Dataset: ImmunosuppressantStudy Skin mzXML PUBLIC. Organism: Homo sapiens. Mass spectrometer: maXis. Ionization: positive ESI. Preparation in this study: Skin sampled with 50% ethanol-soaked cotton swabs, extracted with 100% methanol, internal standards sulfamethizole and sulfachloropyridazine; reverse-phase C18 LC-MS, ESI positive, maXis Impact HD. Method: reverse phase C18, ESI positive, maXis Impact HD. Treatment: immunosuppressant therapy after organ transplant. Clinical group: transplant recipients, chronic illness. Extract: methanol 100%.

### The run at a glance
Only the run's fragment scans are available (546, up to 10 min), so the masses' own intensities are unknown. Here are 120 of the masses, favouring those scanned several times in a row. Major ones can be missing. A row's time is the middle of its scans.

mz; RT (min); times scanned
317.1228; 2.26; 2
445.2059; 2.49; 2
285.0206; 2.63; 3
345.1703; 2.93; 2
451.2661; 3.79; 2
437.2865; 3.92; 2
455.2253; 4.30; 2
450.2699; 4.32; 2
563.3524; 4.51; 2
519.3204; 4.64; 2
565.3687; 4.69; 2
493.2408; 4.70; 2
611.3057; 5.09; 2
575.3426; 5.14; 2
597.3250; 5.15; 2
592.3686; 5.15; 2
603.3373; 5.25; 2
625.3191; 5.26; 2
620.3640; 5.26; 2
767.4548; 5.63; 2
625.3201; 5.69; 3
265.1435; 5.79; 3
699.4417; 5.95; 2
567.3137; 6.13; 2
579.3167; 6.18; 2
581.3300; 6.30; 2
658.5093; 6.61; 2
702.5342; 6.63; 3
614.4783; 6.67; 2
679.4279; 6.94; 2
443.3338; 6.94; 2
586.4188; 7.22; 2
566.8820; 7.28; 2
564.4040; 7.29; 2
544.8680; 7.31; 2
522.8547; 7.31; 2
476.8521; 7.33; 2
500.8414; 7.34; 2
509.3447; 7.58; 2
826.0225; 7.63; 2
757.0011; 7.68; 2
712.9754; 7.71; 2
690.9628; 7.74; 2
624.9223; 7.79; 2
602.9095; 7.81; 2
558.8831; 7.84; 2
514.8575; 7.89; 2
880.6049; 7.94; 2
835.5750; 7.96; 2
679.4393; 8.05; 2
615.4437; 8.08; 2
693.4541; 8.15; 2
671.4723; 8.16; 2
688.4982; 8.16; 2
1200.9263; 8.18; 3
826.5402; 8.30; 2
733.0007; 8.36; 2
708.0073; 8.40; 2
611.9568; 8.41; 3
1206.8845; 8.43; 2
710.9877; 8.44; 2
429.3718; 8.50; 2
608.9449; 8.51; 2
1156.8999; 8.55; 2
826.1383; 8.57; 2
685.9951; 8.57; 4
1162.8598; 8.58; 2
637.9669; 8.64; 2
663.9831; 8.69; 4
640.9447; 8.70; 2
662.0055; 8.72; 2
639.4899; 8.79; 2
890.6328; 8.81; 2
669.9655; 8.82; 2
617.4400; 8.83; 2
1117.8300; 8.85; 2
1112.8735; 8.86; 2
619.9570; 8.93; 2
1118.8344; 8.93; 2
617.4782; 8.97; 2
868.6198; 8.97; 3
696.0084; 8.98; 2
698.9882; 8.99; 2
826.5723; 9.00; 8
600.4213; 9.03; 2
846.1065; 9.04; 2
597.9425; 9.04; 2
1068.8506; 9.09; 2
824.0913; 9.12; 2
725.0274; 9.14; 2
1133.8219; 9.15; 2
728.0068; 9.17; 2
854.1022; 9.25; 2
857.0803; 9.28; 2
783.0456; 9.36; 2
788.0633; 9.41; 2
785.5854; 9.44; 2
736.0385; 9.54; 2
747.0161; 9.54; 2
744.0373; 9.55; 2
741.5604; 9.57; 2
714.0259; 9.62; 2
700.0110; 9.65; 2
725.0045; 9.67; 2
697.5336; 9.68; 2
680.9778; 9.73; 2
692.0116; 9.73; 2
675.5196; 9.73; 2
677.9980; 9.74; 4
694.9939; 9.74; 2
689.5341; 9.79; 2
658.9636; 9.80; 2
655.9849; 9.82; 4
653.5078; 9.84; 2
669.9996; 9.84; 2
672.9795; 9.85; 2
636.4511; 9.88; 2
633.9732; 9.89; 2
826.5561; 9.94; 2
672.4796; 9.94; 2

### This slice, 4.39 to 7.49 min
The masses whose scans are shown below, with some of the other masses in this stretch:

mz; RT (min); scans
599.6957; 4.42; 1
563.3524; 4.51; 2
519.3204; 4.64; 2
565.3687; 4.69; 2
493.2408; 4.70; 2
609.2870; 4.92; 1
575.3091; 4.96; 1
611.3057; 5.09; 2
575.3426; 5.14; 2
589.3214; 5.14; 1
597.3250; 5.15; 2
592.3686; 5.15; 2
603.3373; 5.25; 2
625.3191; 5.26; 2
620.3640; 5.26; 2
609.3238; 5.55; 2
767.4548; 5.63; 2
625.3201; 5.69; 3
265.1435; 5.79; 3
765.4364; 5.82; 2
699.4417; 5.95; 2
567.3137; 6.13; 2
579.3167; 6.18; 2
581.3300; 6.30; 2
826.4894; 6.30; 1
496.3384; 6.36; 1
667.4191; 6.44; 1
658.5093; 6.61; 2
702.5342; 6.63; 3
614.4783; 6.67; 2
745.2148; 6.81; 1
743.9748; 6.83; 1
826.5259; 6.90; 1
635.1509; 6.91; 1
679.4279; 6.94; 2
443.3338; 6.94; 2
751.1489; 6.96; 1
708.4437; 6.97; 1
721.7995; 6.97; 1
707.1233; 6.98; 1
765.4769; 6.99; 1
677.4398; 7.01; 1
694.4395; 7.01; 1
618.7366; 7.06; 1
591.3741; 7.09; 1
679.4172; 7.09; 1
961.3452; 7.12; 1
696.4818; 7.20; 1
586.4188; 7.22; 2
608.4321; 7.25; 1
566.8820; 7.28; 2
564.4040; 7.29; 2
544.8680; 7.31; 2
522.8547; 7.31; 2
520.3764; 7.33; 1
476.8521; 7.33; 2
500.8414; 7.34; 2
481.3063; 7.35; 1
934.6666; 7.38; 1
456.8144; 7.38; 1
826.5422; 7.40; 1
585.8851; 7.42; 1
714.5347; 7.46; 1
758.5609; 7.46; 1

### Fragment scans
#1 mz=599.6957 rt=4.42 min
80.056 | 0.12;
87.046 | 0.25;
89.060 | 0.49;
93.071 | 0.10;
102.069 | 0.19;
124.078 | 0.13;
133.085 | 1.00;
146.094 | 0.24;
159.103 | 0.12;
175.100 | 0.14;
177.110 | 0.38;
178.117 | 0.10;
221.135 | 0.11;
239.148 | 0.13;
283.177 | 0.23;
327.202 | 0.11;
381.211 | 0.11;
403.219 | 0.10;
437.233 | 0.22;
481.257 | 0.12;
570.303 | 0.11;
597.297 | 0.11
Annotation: Fragments with one fitting formula: 159.103 C8H15O3+, 89.060 C4H9O2+. Commonly read as 89.060 (polyethylene glycol unit), though other structures fit.

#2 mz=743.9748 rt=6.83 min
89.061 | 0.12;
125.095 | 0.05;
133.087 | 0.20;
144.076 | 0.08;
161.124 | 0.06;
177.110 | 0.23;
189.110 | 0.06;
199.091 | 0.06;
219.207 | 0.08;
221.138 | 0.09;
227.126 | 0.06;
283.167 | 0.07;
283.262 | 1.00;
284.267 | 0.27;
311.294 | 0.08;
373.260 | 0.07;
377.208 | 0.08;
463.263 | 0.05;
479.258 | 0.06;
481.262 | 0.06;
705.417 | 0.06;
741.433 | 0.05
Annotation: Fragments with one fitting formula: 144.076 C5H10N3O2+.

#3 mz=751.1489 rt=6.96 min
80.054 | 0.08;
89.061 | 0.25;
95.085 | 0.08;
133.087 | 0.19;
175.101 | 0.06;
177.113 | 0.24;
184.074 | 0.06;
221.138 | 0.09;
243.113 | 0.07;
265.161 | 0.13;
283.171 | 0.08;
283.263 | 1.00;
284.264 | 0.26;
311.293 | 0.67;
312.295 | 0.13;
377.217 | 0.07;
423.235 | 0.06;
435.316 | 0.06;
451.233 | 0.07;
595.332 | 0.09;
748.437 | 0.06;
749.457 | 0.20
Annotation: Fragments with one fitting formula: 89.061 C4H9O2+. Commonly read as 89.061 (polyethylene glycol unit), though other structures fit.

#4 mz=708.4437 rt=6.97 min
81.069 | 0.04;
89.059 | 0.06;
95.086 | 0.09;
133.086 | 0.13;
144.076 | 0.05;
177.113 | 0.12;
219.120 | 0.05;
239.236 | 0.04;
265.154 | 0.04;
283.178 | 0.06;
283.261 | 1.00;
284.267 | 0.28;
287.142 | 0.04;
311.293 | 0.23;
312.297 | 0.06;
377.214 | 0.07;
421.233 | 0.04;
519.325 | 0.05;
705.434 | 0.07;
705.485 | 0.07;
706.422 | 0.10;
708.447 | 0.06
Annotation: Fragments with one fitting formula: 95.086 C7H11+, 89.059 C4H9O2+.

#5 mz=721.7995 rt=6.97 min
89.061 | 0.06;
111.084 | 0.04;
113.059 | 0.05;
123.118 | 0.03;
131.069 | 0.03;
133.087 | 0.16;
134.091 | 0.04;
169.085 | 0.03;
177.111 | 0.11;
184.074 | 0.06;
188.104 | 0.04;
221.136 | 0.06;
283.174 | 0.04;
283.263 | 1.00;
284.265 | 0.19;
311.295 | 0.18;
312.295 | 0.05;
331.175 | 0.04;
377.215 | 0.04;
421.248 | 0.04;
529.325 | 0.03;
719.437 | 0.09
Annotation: Fragments with one fitting formula: 89.061 C4H9O2+.

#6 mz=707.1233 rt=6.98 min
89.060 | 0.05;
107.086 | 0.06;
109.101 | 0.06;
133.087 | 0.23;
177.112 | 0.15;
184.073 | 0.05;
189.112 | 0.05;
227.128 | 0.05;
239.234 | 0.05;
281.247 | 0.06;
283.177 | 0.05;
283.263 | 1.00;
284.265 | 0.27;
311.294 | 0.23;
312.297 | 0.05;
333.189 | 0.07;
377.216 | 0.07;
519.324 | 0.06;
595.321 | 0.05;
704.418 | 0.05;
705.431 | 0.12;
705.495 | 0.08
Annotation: Fragments with one fitting formula: 109.101 C8H13+, 107.086 C8H11+.

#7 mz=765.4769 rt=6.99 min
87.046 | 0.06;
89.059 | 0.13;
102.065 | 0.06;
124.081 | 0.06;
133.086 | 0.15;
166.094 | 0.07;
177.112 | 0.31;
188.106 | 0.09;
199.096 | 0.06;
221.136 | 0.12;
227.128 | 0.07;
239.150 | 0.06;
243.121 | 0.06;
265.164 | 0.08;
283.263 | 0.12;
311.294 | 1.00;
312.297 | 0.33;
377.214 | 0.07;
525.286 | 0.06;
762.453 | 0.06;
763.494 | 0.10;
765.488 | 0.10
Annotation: Fragments with one fitting formula: 89.059 C4H9O2+.

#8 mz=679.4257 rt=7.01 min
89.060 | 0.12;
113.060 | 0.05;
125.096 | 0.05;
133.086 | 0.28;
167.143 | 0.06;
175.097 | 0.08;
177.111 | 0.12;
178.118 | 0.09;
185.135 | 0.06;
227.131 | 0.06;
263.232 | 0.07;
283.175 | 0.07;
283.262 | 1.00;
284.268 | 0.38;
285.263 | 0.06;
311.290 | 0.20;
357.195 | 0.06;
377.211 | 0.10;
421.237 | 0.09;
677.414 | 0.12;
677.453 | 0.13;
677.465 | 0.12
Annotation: Fragments with one fitting formula: 113.060 C6H9O2+, 89.060 C4H9O2+.

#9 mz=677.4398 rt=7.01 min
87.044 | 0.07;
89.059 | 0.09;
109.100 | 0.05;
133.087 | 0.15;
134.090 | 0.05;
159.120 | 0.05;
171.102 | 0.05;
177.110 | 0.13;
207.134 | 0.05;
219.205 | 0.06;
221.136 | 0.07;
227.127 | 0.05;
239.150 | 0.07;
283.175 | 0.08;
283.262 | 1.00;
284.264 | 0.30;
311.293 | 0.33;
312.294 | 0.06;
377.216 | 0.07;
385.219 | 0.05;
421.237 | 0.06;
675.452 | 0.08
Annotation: Fragments with one fitting formula: 89.059 C4H9O2+, 87.044 C4H7O2+.

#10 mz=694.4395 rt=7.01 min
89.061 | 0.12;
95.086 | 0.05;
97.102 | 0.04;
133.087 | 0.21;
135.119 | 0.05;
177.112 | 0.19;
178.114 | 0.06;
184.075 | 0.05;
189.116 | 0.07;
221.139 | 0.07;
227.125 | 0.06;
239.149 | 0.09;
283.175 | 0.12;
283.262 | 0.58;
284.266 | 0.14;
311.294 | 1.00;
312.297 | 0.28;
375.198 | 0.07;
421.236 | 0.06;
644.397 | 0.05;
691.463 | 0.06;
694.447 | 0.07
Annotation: Fragments with one fitting formula: 89.061 C4H9O2+.

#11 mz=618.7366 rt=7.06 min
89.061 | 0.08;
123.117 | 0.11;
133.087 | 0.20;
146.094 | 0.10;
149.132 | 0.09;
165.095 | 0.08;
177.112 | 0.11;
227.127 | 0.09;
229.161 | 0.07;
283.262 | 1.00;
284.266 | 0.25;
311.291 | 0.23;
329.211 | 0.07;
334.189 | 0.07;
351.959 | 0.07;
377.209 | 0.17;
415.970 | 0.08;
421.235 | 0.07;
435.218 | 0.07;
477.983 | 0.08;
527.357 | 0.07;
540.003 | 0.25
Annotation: Fragments with one fitting formula: 149.132 C11H17+, 123.117 C9H15+.

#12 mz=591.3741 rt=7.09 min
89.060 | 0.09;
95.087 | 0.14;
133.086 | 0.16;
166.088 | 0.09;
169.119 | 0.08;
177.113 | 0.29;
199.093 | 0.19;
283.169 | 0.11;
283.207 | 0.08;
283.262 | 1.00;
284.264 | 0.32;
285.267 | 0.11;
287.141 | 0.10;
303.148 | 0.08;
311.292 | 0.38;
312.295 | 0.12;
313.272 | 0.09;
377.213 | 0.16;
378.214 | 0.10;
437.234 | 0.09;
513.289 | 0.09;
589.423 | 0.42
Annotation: Fragments with one fitting formula: 89.060 C4H9O2+.

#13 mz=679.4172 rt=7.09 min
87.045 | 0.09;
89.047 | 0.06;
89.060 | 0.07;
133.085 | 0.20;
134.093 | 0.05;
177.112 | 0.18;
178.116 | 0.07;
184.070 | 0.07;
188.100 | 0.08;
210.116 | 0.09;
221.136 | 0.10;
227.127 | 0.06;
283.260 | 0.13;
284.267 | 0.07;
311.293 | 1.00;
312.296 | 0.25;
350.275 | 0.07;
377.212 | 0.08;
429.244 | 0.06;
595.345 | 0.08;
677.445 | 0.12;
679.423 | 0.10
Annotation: Fragments with one fitting formula: 89.060 C4H9O2+, 87.045 C4H7O2+.

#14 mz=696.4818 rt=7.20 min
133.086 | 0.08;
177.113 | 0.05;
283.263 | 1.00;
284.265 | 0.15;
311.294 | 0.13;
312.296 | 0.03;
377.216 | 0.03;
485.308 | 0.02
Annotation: Formula candidates: C35H71NO10P+, score 0.35.

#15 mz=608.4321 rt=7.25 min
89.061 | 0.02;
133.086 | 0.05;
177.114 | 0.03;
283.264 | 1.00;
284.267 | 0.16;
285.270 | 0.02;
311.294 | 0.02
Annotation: Best ion formula, uncertain: C29H63NNaO10+. Another ion of the same compound would help confirm this. Estimated probability 0.63.

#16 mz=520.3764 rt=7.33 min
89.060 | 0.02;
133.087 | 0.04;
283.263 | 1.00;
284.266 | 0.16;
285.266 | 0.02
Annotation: Formula candidates: C27H55NO6P+, score 0.57. Top candidate: [M+H]+ of C27H54NO6P.

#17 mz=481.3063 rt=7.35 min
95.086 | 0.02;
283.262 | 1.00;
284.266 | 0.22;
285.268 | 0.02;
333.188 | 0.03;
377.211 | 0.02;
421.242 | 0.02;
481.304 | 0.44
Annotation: Formula candidates: C29H41N2O4+, score 0.19.

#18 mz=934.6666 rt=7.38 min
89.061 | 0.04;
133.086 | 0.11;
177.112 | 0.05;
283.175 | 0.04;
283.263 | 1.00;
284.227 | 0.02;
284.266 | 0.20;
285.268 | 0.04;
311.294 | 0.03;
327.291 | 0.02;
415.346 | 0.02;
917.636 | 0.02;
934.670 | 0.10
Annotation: [M+NH4]+ of C46H92O17; a weak lead is CCCCCCCCCCCCCCCC(=O)OCCOCCOCCOCCOCCOCCOCCOCCOCCOCCOCCOCCOCCOCCOCCO or something close to it. Estimated probability 0.69.

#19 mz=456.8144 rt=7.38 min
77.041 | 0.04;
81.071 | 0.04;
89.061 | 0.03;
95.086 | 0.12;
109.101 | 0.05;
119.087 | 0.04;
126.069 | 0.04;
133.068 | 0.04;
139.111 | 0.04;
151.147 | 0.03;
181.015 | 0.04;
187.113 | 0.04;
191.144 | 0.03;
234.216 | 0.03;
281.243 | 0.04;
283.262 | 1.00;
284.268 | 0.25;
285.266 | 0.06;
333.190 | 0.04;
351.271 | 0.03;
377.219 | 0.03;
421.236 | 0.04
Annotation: Fragments with one fitting formula: 109.101 C8H13+, 95.086 C7H11+.

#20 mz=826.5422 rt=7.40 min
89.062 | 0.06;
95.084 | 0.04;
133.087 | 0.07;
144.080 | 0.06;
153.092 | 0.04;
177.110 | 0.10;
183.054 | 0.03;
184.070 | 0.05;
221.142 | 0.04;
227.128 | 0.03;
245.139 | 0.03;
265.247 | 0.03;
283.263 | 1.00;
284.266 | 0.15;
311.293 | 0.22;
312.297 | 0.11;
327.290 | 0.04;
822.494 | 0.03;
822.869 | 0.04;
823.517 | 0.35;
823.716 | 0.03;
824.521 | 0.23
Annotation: A weak lead: PC 40:9;O, C48H78NO9P, [M+H-H2O]+. This scan alone may not settle the call. Estimated probability 0.67.

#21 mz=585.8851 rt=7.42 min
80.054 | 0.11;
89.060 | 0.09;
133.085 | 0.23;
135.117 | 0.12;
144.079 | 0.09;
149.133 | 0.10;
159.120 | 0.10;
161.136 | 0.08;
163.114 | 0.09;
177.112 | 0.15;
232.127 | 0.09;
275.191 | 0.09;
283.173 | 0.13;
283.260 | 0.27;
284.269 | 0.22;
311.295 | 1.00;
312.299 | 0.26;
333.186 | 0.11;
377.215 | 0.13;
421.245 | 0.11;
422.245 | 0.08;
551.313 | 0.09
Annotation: Fragments with one fitting formula: 149.133 C11H17+, 135.117 C10H15+, 89.060 C4H9O2+.

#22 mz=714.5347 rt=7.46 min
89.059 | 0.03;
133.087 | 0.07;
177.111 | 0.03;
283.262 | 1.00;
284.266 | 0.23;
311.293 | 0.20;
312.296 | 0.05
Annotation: Likely CCCCCCCCCCCCCCCC(=O)OCCOCCOCCOCCOCCOCCOCCOCCOCCOCCO or a close isomer (C36H72O12, [M+NH4]+). Estimated probability 0.72. Likely class: Fatty Acyls.

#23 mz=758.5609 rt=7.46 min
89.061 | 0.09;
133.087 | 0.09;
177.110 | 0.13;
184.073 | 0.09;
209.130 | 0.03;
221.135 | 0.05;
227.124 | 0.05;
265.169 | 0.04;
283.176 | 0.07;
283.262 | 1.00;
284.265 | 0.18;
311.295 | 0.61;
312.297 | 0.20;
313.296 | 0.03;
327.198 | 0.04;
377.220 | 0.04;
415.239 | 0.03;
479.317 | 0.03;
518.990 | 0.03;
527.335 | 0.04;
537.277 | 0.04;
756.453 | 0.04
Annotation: [M+NH4]+ of C38H76O13; a weak lead is CCCCCCCCCCCCCCCC(=O)OCCOCCOCCOCCOCCOCCOCCOCCOCCOCCOCCO or something close to it. Estimated probability 0.61.

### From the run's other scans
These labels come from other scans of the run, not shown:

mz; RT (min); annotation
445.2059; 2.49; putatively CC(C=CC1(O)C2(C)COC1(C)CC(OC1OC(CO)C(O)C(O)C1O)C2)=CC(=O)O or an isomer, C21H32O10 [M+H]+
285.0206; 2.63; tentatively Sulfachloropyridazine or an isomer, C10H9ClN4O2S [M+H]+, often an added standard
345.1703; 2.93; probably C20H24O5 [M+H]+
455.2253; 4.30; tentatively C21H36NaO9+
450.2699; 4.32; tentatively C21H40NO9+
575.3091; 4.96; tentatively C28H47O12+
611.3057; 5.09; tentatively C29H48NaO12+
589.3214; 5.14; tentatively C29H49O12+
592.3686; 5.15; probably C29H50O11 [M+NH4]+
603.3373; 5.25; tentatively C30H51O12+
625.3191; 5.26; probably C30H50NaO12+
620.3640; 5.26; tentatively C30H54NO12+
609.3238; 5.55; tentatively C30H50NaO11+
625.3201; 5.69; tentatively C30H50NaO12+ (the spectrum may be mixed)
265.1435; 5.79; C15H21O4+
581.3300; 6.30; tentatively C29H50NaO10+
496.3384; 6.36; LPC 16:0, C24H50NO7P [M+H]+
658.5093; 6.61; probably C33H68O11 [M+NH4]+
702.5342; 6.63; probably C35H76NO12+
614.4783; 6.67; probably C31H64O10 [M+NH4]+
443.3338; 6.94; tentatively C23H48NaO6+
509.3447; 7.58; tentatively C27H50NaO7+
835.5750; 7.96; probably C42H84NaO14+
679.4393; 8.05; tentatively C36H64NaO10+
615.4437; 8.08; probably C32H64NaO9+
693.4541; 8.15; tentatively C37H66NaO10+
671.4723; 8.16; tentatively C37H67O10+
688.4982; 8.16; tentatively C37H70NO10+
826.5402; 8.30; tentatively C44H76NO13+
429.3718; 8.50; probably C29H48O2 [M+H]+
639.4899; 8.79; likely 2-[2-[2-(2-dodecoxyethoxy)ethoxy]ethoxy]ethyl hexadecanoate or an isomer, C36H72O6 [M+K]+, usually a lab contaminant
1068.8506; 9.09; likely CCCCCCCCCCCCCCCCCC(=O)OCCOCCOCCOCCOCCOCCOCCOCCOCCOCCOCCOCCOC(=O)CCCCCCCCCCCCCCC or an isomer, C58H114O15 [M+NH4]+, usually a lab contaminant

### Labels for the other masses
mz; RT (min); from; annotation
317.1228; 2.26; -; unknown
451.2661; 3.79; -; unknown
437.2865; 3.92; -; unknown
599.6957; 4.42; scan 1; unknown
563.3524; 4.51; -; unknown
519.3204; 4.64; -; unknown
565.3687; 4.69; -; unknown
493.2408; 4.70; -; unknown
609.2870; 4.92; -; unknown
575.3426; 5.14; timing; probably [M+H]+ of the molecule that gives 592.3686 (C29H50O11)
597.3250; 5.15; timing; probably [M+Na]+ of the molecule that gives 592.3686 (C29H50O11)
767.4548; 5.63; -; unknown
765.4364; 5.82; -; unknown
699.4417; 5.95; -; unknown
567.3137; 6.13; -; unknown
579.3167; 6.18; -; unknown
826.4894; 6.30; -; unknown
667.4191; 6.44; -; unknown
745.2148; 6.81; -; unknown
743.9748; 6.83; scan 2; unknown
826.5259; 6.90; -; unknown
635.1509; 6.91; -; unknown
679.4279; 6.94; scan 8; unknown
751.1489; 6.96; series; likely an ethoxylated polymer, in a series 44.026 Da apart in neutral mass
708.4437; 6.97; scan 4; unknown
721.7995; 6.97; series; likely an ethoxylated polymer, in a series 44.026 Da apart in neutral mass
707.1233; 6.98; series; likely an ethoxylated polymer, in a series 44.026 Da apart in neutral mass
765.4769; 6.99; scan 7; unknown
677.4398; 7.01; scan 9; unknown
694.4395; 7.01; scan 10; unknown
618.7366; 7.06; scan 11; unknown
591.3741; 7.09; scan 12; unknown
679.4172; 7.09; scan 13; unknown
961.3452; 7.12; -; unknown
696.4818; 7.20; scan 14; unknown
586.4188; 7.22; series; likely an ethoxylated polymer, in a series 44.026 Da apart in neutral mass
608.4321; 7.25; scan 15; tentatively C29H63NNaO10+, in a PEG-type series, so probably a contaminant
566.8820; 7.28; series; likely an ethoxylated polymer, in a series 44.026 Da apart in neutral mass
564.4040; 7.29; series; likely an ethoxylated polymer, in a series 44.026 Da apart in neutral mass
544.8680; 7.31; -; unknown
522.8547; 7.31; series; likely an ethoxylated polymer, in a series 44.026 Da apart in neutral mass
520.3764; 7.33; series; likely an ethoxylated polymer, in a series 44.026 Da apart in neutral mass
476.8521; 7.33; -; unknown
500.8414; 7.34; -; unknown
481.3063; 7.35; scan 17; unknown
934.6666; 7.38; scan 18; tentatively CCCCCCCCCCCCCCCC(=O)OCCOCCOCCOCCOCCOCCOCCOCCOCCOCCOCCOCCOCCOCCOCCO or an isomer, C46H92O17 [M+NH4]+, usually a lab contaminant
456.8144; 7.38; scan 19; unknown
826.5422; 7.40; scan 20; tentatively PC 40:9;O, C48H78NO9P [M+H-H2O]+
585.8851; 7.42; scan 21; unknown
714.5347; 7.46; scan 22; likely CCCCCCCCCCCCCCCC(=O)OCCOCCOCCOCCOCCOCCOCCOCCOCCOCCO or an isomer, C36H72O12 [M+NH4]+, usually a lab contaminant
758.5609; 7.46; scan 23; tentatively CCCCCCCCCCCCCCCC(=O)OCCOCCOCCOCCOCCOCCOCCOCCOCCOCCOCCO or an isomer, C38H76O13 [M+NH4]+, usually a lab contaminant
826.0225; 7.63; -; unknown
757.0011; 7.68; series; likely an ethoxylated polymer, in a series 44.026 Da apart in neutral mass
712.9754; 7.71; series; likely an ethoxylated polymer, in a series 44.026 Da apart in neutral mass
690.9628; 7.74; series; likely an ethoxylated polymer, in a series 44.026 Da apart in neutral mass
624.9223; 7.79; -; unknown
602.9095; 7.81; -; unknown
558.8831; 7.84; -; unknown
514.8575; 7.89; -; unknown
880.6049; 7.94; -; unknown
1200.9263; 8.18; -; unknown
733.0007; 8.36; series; likely an ethoxylated polymer, in a series 44.026 Da apart in neutral mass
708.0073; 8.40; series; likely an ethoxylated polymer, in a series 44.026 Da apart in neutral mass
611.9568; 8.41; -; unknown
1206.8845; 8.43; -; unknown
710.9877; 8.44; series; likely an ethoxylated polymer, in a series 44.026 Da apart in neutral mass
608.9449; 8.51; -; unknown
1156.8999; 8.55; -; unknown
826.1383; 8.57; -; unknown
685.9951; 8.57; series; likely an ethoxylated polymer, in a series 44.026 Da apart in neutral mass
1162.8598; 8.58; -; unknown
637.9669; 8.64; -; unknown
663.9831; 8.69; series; likely an ethoxylated polymer, in a series 44.026 Da apart in neutral mass
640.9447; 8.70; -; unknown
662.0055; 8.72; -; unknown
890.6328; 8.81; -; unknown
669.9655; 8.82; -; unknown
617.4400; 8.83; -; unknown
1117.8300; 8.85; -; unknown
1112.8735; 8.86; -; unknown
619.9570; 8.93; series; likely an ethoxylated polymer, in a series 44.026 Da apart in neutral mass
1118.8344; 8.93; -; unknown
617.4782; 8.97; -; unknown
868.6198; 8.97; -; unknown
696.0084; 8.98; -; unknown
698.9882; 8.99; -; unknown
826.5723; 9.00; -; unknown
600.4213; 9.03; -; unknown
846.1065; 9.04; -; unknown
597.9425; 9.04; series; likely an ethoxylated polymer, in a series 44.026 Da apart in neutral mass
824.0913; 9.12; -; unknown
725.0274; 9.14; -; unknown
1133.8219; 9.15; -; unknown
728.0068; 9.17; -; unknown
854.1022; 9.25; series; likely an ethoxylated polymer, in a series 44.026 Da apart in neutral mass
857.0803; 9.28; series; likely an ethoxylated polymer, in a series 44.026 Da apart in neutral mass
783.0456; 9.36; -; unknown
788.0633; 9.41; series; likely an ethoxylated polymer, in a series 44.026 Da apart in neutral mass
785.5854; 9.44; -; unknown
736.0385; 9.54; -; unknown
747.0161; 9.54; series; likely an ethoxylated polymer, in a series 44.026 Da apart in neutral mass
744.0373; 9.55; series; likely an ethoxylated polymer, in a series 44.026 Da apart in neutral mass
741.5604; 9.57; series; likely an ethoxylated polymer, in a series 44.026 Da apart in neutral mass
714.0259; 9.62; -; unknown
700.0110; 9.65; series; likely an ethoxylated polymer, in a series 44.026 Da apart in neutral mass
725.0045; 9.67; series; likely an ethoxylated polymer, in a series 44.026 Da apart in neutral mass
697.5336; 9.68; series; likely an ethoxylated polymer, in a series 44.026 Da apart in neutral mass
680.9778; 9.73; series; likely an ethoxylated polymer, in a series 44.026 Da apart in neutral mass
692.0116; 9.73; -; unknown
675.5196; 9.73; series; likely an ethoxylated polymer, in a series 44.026 Da apart in neutral mass
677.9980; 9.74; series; likely an ethoxylated polymer, in a series 44.026 Da apart in neutral mass
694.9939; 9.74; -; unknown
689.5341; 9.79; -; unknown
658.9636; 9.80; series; likely an ethoxylated polymer, in a series 44.026 Da apart in neutral mass
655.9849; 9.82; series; likely an ethoxylated polymer, in a series 44.026 Da apart in neutral mass
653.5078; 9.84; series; likely an ethoxylated polymer, in a series 44.026 Da apart in neutral mass
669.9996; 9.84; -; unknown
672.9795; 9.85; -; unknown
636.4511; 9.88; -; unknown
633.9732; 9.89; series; likely an ethoxylated polymer, in a series 44.026 Da apart in neutral mass
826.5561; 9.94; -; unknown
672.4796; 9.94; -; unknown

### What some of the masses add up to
- At 5.15 min, 3 masses probably come from one molecule, C29H50O11: 592.3686 [M+NH4]+, 575.3426 [M+H]+ and 597.3250 [M+Na]+.